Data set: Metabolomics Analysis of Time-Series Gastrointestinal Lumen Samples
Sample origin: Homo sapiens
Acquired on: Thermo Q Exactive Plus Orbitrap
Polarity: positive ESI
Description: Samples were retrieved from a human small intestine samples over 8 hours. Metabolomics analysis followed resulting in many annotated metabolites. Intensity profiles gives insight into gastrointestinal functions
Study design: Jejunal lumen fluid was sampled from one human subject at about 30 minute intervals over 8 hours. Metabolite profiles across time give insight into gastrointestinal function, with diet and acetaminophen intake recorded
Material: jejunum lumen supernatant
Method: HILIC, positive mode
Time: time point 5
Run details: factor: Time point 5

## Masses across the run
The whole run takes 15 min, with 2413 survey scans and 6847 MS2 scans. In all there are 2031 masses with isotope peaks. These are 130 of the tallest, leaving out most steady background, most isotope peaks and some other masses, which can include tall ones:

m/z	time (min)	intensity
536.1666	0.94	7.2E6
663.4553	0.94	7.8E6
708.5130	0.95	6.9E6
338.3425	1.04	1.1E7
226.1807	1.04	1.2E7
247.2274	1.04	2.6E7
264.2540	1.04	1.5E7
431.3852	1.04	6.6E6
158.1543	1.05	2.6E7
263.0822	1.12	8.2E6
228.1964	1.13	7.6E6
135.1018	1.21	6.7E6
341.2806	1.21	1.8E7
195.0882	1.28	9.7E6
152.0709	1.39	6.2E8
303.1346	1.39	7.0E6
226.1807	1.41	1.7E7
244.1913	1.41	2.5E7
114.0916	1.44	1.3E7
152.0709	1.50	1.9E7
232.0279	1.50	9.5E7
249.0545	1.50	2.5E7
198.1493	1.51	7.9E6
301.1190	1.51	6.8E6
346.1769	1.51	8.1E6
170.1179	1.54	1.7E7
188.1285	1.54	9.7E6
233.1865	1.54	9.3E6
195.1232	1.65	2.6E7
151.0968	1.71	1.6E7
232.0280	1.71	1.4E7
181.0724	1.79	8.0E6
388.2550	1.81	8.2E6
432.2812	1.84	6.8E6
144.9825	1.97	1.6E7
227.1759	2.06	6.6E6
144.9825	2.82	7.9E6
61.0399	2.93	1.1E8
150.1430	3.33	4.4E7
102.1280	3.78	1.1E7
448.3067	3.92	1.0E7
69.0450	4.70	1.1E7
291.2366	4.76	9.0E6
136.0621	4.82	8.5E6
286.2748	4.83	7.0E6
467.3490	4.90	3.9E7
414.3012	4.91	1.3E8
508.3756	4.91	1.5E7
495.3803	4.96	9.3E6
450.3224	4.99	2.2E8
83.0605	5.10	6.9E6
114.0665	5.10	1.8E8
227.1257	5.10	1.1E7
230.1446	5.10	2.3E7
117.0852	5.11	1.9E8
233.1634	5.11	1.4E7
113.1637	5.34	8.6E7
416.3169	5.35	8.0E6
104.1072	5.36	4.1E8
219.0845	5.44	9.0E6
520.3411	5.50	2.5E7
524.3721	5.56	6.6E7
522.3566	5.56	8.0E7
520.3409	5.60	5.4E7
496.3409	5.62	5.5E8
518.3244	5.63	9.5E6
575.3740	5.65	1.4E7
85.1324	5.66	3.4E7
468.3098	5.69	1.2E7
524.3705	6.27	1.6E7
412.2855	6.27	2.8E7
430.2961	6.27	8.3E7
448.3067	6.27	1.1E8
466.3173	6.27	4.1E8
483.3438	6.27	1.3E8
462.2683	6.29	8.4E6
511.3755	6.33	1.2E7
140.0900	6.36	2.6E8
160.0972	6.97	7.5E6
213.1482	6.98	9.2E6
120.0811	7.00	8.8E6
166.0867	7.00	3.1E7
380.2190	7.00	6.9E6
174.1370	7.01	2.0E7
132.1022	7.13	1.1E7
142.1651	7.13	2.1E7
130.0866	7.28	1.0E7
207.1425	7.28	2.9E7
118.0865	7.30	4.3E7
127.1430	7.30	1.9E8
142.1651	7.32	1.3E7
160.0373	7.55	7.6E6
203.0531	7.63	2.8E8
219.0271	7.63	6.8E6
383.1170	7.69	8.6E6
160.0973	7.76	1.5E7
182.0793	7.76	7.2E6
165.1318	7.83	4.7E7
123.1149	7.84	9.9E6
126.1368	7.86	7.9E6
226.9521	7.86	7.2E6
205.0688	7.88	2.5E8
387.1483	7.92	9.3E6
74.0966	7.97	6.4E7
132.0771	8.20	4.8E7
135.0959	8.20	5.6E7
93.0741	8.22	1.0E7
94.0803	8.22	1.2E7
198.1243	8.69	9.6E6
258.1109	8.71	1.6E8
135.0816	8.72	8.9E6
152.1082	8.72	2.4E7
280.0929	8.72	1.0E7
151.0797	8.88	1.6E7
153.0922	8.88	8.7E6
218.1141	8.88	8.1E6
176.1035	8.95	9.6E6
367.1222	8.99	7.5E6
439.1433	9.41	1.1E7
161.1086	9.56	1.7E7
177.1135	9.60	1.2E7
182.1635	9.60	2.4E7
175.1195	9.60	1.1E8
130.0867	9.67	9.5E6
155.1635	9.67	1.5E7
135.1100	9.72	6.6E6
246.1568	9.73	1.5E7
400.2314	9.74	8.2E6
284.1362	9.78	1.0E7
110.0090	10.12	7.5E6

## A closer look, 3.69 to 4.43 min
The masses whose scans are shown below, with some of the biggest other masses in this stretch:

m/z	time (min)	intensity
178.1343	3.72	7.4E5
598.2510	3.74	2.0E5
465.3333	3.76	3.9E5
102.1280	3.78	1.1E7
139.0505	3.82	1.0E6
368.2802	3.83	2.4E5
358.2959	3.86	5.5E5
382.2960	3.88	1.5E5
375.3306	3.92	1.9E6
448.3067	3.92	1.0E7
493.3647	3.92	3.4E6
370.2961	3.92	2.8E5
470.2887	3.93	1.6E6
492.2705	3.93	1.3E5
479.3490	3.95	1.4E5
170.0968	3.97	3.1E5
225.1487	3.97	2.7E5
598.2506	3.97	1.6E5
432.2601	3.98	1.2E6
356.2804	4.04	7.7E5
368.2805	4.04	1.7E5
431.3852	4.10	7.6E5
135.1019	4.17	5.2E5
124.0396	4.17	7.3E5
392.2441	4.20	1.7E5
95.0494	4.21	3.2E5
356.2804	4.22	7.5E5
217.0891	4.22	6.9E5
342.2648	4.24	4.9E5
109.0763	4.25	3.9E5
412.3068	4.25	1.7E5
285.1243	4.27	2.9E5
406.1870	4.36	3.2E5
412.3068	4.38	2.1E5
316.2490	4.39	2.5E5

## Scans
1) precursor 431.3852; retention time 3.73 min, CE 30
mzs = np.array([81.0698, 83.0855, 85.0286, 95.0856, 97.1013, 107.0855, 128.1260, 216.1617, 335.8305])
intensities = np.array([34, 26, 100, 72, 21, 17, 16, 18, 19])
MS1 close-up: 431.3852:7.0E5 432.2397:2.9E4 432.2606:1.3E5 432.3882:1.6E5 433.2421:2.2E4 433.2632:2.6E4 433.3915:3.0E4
Small ions: 107.0855 C8H11+, 97.1013 C7H13+, 95.0856 C7H11+, 85.0286 C4H5O2+, 83.0855 C6H11+, 81.0698 C6H9+. Formula: undetermined. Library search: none.

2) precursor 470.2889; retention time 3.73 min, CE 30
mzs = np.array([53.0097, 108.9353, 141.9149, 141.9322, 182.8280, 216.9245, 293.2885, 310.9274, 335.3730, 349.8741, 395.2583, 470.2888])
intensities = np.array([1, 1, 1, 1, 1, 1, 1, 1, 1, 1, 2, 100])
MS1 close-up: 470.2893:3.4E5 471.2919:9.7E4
Ion formula probably C26H41NNaO5+. A better scan would help confirm this.

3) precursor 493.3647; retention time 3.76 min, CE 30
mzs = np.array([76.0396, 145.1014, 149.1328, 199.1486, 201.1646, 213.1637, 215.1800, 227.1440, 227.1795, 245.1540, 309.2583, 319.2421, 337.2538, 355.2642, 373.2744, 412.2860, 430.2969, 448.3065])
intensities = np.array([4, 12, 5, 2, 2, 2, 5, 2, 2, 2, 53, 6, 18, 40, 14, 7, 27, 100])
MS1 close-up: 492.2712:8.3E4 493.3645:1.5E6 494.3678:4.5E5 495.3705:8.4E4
C28H49N2O5+; most likely C28H45NO5 as [M+NH4]+. No structure assigned.
Fragment ions: 76.0396 = C2H6NO2+; 145.1014 = C11H13+; 149.1328 = C11H17+; 215.1800 = C16H23+; 373.2744 = C24H37O3+; 412.2860 = C26H38NO3+; 430.2969 = C26H40NO4+; 448.3065 = C26H42NO5+ (loss of C2H7N)

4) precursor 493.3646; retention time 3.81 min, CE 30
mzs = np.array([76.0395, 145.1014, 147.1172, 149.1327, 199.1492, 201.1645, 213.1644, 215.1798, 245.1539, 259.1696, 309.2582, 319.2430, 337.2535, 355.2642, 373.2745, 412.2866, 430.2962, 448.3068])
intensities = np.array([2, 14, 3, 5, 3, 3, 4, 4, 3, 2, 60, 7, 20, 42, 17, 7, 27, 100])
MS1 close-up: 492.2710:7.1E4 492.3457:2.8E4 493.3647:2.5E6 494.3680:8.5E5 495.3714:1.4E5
C28H49N2O5+; most likely C28H45NO5 as [M+NH4]+. No structure assigned.
Fragment ions: 145.1014 = C11H13+; 149.1327 = C11H17+; 215.1798 = C16H23+; 373.2745 = C24H37O3+; 412.2866 = C26H38NO3+; 430.2962 = C26H40NO4+; 448.3068 = C26H42NO5+ (loss of C2H7N)

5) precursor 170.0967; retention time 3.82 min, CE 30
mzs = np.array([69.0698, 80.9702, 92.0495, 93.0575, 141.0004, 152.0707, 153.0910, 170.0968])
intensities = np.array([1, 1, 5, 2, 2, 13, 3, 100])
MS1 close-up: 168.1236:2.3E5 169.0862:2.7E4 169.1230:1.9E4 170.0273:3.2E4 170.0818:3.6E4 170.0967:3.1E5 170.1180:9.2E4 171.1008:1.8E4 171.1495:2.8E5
Composition C12H12N+; not identified further.

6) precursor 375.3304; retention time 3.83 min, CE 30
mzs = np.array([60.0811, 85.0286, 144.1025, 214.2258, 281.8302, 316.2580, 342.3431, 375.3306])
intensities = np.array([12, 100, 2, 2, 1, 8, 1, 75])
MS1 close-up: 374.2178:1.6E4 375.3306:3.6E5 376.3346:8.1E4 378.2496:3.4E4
Small ions: 85.0286 C4H5O2+, 60.0811 C3H10N+. Possible markers: 85.0286 (the acylcarnitine marker). Formula: undetermined. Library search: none.

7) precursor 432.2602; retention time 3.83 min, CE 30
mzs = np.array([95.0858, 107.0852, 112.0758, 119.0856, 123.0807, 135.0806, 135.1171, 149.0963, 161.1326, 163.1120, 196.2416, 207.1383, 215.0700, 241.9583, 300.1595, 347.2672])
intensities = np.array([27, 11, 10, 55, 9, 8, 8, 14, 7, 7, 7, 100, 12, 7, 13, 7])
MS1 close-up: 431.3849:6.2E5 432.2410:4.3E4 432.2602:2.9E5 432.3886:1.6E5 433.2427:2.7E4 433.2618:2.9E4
C21H38NO8+; most likely C21H34O8 as [M+NH4]+. No structure assigned. A better scan would help confirm this.
Fragment ions: 95.0858 = C7H11+; 107.0852 = C8H11+; 119.0856 = C9H11+; 123.0807 = C8H11O+; 135.0806 = C9H11O+; 135.1171 = C10H15+; 149.0963 = C10H13O+; 161.1326 = C12H17+; 163.1120 = C11H15O+; 207.1383 = C13H19O2+; 215.0700 = C13H11O3+; 300.1595 = C18H22NO3+

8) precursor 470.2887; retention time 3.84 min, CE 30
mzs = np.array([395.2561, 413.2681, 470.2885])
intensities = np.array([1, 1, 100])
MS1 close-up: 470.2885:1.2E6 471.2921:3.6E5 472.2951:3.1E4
C26H41NNaO5+; most likely C26H41NO5 as [M+Na]+. No structure assigned. Likely class: Steroids and steroid derivatives.
Ranked candidates for C26H41NO5 [M+Na]+: CC(CCC(=O)NCC(=O)O)C1CCC2C3CCC4CC(=O)CCC4(C)C3CC(O)C12C (in silico): 12%; CC(CCC(=O)NCC(=O)O)C1CCC2C3C(O)CC4CC(=O)CCC4(C)C3CCC12C (in silico): 3%; other: 85%
Fragment ions: 395.2561 = C24H36NaO3+ (loss of C2H5NO2); 413.2681 = C24H38NaO4+ (loss of C2H3NO); 470.2885 = C26H41NNaO5+ (precursor)

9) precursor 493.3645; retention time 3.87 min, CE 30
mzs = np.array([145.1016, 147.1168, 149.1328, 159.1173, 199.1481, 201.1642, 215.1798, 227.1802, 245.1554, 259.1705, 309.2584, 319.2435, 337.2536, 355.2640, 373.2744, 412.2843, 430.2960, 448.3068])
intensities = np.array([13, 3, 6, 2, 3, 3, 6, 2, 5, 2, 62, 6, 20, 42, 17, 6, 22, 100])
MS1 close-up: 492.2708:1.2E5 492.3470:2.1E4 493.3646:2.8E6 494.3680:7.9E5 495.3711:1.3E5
C28H49N2O5+; most likely C28H45NO5 as [M+NH4]+. No structure assigned.
Fragment ions: 145.1016 = C11H13+; 149.1328 = C11H17+; 215.1798 = C16H23+; 373.2744 = C24H37O3+; 430.2960 = C26H40NO4+; 448.3068 = C26H42NO5+ (loss of C2H7N)

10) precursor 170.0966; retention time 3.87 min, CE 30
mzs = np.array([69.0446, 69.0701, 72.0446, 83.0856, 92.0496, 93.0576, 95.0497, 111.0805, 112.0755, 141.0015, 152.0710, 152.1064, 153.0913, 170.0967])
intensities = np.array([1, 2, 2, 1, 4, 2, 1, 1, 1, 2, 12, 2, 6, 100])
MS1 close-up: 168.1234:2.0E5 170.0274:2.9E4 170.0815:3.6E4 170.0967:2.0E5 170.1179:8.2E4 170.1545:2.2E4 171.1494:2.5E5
Composition C12H12N+; not identified further.

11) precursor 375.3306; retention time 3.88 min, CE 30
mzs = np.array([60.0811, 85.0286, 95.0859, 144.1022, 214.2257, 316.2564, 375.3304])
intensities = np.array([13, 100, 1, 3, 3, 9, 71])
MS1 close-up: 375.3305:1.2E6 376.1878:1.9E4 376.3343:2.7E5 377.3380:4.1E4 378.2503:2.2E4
Small ions: 85.0286 C4H5O2+, 60.0811 C3H10N+. Possible markers: 85.0286 (the acylcarnitine marker). Formula: undetermined. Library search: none.

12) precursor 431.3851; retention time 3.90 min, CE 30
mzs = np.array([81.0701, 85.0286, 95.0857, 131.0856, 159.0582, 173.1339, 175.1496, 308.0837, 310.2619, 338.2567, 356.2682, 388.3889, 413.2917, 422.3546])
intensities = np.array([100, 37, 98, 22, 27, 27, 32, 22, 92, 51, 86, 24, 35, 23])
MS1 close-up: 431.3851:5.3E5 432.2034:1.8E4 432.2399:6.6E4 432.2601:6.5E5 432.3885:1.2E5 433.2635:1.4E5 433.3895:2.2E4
Small ions: 131.0856 C10H11+, 95.0857 C7H11+, 85.0286 C4H5O2+, 81.0701 C6H9+. Formula candidates: C24H51N2O4+, score 0.17. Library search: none.

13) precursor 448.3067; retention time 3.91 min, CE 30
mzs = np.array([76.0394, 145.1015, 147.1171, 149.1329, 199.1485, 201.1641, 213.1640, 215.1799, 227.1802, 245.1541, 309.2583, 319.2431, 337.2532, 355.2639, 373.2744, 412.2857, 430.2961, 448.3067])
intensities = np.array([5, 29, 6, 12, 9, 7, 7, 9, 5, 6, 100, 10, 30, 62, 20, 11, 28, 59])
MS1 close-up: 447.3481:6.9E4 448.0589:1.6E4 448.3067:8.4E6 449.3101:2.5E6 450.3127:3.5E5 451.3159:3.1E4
Comes out with scan 8, and the two masses fit one molecule, C26H41NO5, as [M+Na]+ there and [M+H]+ here. That would make the ion C26H42NO5+.
Fragment ions: 76.0394 = C2H6NO2+; 145.1015 = C11H13+; 147.1171 = C11H15+; 149.1329 = C11H17+; 199.1485 = C15H19+; 201.1641 = C15H21+; 213.1640 = C16H21+; 215.1799 = C16H23+; 227.1802 = C17H23+; 245.1541 = C16H21O2+; 309.2583 = C23H33+; 319.2431 = C24H31+; 337.2532 = C24H33O+; 355.2639 = C24H35O2+ (loss of C2H7NO3); 373.2744 = C24H37O3+ (loss of C2H5NO2); 412.2857 = C26H38NO3+ (loss of 2 H2O); 430.2961 = C26H40NO4+ (loss of H2O); 448.3067 = C26H42NO5+ (precursor)

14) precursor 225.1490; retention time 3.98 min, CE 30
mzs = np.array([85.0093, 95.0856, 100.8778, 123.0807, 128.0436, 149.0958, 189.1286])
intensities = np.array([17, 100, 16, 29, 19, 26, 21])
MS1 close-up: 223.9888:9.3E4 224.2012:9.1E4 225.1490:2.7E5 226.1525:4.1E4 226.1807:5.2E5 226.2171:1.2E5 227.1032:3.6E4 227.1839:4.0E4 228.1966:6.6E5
Composition C13H21O3+; not identified further.
Fragment ions: 95.0856 = C7H11+; 123.0807 = C8H11O+; 149.0958 = C10H13O+ (loss of C3H8O2); 189.1286 = C13H17O+ (loss of 2 H2O)

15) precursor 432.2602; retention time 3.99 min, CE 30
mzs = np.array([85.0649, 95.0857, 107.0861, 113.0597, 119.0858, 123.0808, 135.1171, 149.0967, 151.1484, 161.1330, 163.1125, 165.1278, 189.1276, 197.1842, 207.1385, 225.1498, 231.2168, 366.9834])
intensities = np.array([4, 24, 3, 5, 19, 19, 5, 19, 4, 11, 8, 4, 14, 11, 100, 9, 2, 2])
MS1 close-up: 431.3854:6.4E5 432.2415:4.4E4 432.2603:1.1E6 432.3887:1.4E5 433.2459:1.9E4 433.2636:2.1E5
Composition C21H38NO8+; not identified further.
Fragment ions: 85.0649 = C5H9O+; 95.0857 = C7H11+; 113.0597 = C6H9O2+; 119.0858 = C9H11+; 123.0808 = C8H11O+; 135.1171 = C10H15+; 149.0967 = C10H13O+; 161.1330 = C12H17+; 163.1125 = C11H15O+; 165.1278 = C11H17O+; 189.1276 = C13H17O+; 207.1385 = C13H19O2+; 225.1498 = C13H21O3+

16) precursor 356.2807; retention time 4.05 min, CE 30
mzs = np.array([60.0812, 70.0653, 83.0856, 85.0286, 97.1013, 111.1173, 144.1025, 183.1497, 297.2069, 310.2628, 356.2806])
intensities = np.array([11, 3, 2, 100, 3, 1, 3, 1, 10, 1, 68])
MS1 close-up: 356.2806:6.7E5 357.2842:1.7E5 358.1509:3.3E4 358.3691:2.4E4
Fragments are those of a acylcarnitine. Mass fits CAR 13:1, C20H37NO4, as [M+H]+. Double-bond position and branching are not determined.
Fragment ions: 60.0812 = C3H10N+; 85.0286 = C4H5O2+; 297.2069 = C17H29O4+ (loss of C3H9N); 356.2806 = C20H38NO4+ (precursor)

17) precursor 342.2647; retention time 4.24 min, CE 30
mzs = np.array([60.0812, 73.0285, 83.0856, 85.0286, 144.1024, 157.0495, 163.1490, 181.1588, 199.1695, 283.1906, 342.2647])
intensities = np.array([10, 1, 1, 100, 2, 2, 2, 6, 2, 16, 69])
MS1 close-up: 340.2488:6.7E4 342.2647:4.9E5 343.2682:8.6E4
Level 3: CAR 12:1 | C19H35NO4 | [M+H]+.
Fragment ions: 60.0812 = C3H10N+; 85.0286 = C4H5O2+; 181.1588 = C12H21O+; 283.1906 = C16H27O4+ (loss of C3H9N); 342.2647 = C19H36NO4+ (precursor)

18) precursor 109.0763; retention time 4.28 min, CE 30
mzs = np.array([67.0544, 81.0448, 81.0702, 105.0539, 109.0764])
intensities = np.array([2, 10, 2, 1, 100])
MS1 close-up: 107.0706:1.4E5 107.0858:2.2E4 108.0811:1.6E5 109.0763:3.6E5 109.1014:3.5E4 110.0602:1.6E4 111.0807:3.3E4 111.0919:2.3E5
Composition C6H9N2+; not identified further.
Fragment ions: 67.0544 = C5H7+ (loss of CH2N2); 81.0448 = C4H5N2+ (loss of C2H4); 109.0764 = C6H9N2+ (precursor)

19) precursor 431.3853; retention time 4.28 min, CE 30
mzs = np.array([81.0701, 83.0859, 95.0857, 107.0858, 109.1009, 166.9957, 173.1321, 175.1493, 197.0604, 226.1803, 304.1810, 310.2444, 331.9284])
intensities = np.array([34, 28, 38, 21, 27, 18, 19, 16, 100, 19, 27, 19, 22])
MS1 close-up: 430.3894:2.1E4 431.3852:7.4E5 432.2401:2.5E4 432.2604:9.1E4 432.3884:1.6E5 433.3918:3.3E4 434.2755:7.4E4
Ion formula probably C24H51N2O4+. A better scan would help confirm this.
Fragment ions: 81.0701 = C6H9+; 83.0859 = C6H11+; 95.0857 = C7H11+; 107.0858 = C8H11+; 109.1009 = C8H13+; 173.1321 = C13H17+; 175.1493 = C13H19+; 226.1803 = C13H24NO2+

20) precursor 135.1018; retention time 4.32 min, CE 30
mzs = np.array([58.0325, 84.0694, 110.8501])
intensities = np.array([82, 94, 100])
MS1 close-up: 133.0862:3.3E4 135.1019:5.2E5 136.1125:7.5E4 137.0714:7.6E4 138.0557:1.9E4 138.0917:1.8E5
Ion formula probably C6H15O3+. Some main peaks are unassigned, so the spectrum may be mixed.

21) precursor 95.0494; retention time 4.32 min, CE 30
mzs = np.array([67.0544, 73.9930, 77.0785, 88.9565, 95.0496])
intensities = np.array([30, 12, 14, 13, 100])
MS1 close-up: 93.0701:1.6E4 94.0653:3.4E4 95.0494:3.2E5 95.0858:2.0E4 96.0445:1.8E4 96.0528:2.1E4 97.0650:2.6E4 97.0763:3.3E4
Ion formula probably C6H7O+.

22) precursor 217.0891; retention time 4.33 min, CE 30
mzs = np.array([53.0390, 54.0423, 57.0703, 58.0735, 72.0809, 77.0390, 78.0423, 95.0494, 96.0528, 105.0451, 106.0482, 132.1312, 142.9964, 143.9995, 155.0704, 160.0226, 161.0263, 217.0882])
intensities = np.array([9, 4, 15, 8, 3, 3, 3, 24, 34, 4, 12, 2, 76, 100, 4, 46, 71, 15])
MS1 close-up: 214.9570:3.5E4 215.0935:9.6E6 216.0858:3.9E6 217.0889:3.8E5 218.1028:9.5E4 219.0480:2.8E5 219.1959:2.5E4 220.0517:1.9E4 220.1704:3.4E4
Probably not a sample metabolite as such: magnesium adduct ion, MgC4H16N3O4Na+.

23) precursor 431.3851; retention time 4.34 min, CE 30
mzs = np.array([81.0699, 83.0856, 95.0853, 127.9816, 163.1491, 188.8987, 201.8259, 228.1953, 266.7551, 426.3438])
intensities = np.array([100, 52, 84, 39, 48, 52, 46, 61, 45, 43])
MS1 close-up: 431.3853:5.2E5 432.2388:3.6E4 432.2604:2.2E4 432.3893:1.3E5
Ion formula probably C24H51N2O4+. A better scan would help confirm this.

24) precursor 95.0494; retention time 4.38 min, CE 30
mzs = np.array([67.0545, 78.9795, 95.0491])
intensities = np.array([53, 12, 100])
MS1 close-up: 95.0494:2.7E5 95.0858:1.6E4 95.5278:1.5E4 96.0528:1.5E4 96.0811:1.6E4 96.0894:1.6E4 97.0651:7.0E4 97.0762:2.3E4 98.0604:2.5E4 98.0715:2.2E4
Composition C6H7O+; not identified further. A better scan would help confirm this.
Fragment ions: 67.0545 = C5H7+ (loss of CO); 95.0491 = C6H7O+ (precursor)

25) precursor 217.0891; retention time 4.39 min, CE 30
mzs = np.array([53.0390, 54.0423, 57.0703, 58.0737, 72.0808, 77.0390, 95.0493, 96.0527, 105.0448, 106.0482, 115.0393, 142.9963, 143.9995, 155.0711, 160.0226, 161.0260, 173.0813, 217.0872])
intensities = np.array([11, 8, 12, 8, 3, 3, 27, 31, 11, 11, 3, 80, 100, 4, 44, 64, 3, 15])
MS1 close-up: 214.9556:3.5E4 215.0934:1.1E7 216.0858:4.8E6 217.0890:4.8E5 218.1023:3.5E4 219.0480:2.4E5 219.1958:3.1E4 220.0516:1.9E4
Probably not a sample metabolite as such: magnesium adduct ion, MgC4H16N3O4Na+.

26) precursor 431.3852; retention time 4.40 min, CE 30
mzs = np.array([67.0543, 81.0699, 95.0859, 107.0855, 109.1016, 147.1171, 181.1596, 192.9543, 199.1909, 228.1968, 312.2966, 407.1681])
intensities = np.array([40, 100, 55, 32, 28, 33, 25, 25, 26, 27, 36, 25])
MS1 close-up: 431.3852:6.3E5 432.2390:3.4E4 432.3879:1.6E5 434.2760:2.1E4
Ion formula probably C24H51N2O4+. A better scan would help confirm this.
Fragment ions: 67.0543 = C5H7+; 81.0699 = C6H9+; 95.0859 = C7H11+; 107.0855 = C8H11+; 109.1016 = C8H13+; 147.1171 = C11H15+; 181.1596 = C12H21O+; 228.1968 = C13H26NO2+

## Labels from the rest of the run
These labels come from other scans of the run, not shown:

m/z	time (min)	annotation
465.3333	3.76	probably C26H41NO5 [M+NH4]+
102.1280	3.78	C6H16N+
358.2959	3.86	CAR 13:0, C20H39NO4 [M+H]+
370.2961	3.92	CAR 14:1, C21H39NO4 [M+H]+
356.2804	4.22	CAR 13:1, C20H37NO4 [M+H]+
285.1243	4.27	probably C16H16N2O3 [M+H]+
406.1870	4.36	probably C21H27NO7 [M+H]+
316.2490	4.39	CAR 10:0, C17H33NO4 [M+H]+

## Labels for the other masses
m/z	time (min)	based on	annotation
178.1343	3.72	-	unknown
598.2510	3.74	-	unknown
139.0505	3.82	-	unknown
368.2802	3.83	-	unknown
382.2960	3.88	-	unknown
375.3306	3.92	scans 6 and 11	unknown
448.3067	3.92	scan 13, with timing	probably [M+H]+ of the molecule that gives 470.2887 (C26H41NO5)
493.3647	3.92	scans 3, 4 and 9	probably C28H45NO5 [M+NH4]+
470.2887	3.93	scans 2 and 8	probably C26H41NO5 [M+Na]+
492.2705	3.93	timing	probably [M+2Na-H]+ of the molecule that gives 470.2887 (C26H41NO5)
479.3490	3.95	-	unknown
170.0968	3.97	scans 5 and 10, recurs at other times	probably C12H12N+ (perhaps background, or a peak's tail)
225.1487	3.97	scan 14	C13H21O3+
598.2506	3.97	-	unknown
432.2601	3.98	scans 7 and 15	probably C21H34O8 [M+NH4]+
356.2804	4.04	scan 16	CAR 13:1, C20H37NO4 [M+H]+
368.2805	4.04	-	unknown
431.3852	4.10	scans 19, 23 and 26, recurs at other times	tentatively C24H51N2O4+ (perhaps background, or a peak's tail)
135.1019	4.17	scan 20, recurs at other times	tentatively C6H15O3+ (the spectrum may be mixed) (perhaps background, or a peak's tail)
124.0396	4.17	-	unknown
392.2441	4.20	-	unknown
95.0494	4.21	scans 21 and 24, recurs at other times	tentatively C6H7O+ (perhaps background, or a peak's tail)
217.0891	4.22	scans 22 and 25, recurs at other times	probably a magnesium adduct ion (perhaps background, or a peak's tail)
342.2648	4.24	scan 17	CAR 12:1, C19H35NO4 [M+H]+
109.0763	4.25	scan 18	C6H9N2+
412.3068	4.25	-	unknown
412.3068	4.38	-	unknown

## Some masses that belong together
- At 3.93 min, 3 masses probably come from one molecule, C26H41NO5: 470.2887 [M+Na]+, 448.3067 [M+H]+ and 492.2705 [M+2Na-H]+.